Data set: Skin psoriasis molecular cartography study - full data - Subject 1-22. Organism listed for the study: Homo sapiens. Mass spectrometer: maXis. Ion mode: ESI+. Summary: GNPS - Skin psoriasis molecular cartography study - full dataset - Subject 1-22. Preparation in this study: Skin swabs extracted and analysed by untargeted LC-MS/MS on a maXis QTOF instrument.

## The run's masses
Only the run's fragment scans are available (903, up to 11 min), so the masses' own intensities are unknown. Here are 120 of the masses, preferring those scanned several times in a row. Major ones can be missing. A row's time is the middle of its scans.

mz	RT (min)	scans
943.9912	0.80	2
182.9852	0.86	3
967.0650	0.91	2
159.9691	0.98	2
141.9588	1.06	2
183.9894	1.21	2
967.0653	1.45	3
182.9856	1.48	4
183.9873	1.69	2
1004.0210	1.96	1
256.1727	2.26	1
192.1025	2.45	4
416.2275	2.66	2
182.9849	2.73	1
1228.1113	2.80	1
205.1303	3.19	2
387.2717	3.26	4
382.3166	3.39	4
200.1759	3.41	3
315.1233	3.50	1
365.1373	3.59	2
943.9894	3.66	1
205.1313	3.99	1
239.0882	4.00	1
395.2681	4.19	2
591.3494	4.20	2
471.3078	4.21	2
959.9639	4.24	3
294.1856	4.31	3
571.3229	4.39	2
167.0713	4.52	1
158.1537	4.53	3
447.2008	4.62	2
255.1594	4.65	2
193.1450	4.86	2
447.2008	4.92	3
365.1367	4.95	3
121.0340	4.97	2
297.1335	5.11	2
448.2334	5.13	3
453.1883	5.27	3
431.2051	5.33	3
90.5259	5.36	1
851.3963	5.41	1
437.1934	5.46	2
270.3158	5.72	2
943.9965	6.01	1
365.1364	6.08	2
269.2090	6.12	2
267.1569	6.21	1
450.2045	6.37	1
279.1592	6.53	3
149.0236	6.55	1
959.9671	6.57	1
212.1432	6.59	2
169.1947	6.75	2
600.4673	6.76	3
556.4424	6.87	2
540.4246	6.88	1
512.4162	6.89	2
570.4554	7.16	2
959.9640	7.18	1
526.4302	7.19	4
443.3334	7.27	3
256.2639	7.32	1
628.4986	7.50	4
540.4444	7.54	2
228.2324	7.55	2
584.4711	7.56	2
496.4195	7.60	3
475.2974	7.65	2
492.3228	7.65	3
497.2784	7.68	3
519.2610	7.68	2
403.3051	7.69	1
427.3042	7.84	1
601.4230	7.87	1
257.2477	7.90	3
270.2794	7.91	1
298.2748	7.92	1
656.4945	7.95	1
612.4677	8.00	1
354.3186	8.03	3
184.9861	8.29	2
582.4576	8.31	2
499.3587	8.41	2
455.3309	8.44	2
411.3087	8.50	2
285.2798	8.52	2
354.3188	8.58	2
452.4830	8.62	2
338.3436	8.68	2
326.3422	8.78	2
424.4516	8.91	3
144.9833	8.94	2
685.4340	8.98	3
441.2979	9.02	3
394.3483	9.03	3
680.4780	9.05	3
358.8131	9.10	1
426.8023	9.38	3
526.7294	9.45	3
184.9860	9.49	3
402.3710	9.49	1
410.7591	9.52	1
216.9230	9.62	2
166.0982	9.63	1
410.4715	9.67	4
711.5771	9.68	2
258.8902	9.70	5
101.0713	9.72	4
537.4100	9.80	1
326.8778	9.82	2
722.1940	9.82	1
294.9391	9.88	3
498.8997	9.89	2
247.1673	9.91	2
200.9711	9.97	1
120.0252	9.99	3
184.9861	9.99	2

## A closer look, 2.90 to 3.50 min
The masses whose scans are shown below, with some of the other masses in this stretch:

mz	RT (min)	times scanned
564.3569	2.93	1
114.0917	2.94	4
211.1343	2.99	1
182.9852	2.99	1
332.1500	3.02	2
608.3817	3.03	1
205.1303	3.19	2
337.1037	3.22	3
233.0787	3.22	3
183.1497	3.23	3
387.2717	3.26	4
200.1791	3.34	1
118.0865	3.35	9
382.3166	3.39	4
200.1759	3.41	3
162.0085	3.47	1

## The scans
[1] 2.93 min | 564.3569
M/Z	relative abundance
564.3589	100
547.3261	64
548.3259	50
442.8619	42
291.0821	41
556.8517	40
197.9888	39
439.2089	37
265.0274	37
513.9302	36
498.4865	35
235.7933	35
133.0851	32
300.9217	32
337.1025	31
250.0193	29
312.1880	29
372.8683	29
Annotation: Ion formula C24H54NO13+; adduct and structure open. This scan alone may not settle the call. Some main peaks are unassigned, so the spectrum may be mixed.

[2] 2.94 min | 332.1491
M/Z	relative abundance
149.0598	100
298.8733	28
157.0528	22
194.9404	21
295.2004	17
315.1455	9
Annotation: Tentative composition C18H22NO5+. Confidence 0.76.
Peaks:
- 149.0598 C9H9O2+
- 157.0528 C10H7NO+•

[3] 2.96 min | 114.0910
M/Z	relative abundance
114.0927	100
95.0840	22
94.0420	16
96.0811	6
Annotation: C6H12NO+; most likely C6H11NO as [M+H]+. No structure assigned.

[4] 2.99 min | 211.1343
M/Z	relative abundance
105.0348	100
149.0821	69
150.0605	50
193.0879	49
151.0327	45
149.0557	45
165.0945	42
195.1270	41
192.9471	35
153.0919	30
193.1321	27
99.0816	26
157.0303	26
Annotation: Ion formula C12H19O3+; adduct and structure open. This scan alone may not settle the call. Some main peaks are unassigned, so the spectrum may be mixed.

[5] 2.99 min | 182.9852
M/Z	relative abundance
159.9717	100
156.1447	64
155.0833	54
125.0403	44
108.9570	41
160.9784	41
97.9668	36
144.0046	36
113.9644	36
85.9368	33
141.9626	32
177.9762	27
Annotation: Likely inorganic or metal-containing ion. This scan alone may not settle the call. Confidence 0.74.

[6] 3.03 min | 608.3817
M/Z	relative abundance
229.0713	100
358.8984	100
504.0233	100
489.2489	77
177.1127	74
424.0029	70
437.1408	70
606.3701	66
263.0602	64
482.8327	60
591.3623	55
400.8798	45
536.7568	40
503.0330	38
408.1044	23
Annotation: Tentative composition C26H58NO14+. This scan alone may not settle the call.

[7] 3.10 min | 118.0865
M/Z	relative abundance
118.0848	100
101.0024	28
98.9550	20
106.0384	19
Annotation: Tentative composition C5H12NO2+.

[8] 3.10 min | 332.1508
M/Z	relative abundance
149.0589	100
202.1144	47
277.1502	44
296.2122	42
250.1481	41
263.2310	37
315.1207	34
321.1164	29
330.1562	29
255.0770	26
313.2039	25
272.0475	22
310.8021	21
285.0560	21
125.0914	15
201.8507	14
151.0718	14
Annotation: Tentative composition C18H22NO5+. This scan alone may not settle the call. Some main peaks are unassigned, so the spectrum may be mixed.

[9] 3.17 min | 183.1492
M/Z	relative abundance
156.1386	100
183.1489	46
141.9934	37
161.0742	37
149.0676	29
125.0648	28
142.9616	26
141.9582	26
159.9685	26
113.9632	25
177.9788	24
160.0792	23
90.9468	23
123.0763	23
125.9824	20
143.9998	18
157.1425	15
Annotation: Ion formula C10H19N2O+; adduct and structure open. This scan alone may not settle the call. Some main peaks are unassigned, so the spectrum may be mixed.

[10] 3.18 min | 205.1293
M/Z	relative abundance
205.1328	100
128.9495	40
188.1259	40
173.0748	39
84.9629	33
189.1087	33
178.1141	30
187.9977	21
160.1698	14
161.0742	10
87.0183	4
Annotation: Tentative composition C10H18N2NaO+. Another ion of the same compound would help confirm this. Some main peaks are unassigned, so the spectrum may be mixed.

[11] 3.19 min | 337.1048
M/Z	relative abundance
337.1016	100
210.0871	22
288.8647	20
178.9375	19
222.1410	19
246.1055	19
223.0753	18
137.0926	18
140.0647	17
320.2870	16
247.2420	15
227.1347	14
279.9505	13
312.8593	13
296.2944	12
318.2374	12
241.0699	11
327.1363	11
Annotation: Tentative composition C18H18NaO5+. Another ion of the same compound would help confirm this.

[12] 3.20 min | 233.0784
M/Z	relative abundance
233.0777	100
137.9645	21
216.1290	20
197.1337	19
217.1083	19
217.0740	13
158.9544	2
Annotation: Tentative composition C11H14NaO4+. This scan alone may not settle the call.

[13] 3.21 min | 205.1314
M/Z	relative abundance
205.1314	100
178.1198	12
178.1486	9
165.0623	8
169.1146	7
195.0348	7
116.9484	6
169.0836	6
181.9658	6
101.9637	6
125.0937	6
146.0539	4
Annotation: Tentative composition C10H18N2NaO+. This scan alone may not settle the call.

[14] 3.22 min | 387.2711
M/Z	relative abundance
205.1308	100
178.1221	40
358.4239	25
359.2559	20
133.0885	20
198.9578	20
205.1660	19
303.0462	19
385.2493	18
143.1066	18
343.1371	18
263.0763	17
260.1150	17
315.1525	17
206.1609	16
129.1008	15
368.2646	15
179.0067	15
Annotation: Tentative composition C20H36N4NaO2+. This scan alone may not settle the call. Confidence 0.55.
Peaks:
- 143.1066 C8H15O2+
- 178.1221 C11H16NO+
- 205.1308 C10H18N2NaO+
- 206.1609 C10H21N3Na+
- 359.2559 C19H34N3NaO2+•

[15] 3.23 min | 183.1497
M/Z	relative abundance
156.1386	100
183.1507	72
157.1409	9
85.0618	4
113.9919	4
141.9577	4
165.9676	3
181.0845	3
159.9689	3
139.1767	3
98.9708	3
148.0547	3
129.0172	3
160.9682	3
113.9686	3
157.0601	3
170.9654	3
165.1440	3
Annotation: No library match. Formula candidates: C10H19N2O+ 0.09. Mass differences fit HCN to 156.1386.

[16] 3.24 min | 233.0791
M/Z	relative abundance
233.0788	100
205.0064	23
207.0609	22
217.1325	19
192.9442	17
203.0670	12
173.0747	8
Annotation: Tentative composition C11H14NaO4+. This scan alone may not settle the call.

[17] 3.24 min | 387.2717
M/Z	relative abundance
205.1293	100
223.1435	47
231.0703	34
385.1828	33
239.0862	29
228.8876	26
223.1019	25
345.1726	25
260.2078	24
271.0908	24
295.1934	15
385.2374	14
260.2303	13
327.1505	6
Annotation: Tentative composition C20H36N4NaO2+. This scan alone may not settle the call.

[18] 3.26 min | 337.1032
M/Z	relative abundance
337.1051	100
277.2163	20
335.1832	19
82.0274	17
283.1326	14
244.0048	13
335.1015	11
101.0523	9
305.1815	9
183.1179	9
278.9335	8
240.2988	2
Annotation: Tentative composition C18H18NaO5+. Another ion of the same compound would help confirm this.

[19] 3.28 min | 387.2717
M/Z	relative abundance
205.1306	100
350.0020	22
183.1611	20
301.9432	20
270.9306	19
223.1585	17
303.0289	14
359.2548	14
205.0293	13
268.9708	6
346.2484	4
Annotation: Tentative composition C20H36N4NaO2+. This scan alone may not settle the call. Confidence 0.71.
Peaks:
- 183.1611 C9H19N4+
- 205.1306 C10H18N2NaO+
- 359.2548 C19H34N3NaO2+•

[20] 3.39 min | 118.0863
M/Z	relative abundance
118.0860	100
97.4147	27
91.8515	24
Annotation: Tentative composition C5H12NO2+. This scan alone may not settle the call.

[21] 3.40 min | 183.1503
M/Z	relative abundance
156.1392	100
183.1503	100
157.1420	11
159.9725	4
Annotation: C10H19N2O+; most likely C10H18N2O as [M+H]+. No structure assigned. This scan alone may not settle the call. Confidence 0.79.
Peaks:
- 156.1392 C9H18NO+ (HCN lost)
- 183.1503 precursor

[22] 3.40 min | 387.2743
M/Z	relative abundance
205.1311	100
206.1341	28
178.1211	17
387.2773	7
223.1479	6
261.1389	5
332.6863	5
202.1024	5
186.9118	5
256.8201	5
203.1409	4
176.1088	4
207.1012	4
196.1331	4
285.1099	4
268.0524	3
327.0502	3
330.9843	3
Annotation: Tentative composition C20H36N4NaO2+. This scan alone may not settle the call. Confidence 0.74.
Peaks:
- 203.1409 C12H20NaO+
- 205.1311 C10H18N2NaO+
- 223.1479 C17H19+

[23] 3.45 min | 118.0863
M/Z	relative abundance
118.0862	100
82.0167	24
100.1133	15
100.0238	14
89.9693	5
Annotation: Tentative composition C5H12NO2+.

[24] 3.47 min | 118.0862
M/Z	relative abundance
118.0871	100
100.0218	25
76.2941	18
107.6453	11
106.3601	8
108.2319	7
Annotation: Tentative composition C5H12NO2+. This scan alone may not settle the call.

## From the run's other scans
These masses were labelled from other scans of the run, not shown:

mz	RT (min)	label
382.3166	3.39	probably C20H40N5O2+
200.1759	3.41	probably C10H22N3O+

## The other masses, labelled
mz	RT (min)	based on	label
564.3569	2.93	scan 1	probably C24H54NO13+ (the spectrum may be mixed)
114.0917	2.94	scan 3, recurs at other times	probably C6H11NO [M+H]+ (perhaps background, or a peak's tail)
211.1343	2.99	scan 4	probably C12H19O3+ (the spectrum may be mixed)
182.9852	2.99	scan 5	probably an inorganic or metal-containing ion
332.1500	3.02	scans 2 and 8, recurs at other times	tentatively C18H22NO5+ (perhaps background, or a peak's tail)
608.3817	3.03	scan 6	tentatively C26H58NO14+
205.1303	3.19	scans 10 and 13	tentatively C10H18N2NaO+ (the spectrum may be mixed)
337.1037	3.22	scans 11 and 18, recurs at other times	tentatively C18H18NaO5+ (perhaps background, or a peak's tail)
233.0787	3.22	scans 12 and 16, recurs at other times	tentatively C11H14NaO4+ (perhaps background, or a peak's tail)
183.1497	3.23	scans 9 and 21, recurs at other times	probably C10H18N2O [M+H]+ (perhaps background, or a peak's tail)
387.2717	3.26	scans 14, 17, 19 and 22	tentatively C20H36N4NaO2+
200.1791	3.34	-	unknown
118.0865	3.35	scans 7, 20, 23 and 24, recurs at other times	tentatively C5H12NO2+ (perhaps background, or a peak's tail)
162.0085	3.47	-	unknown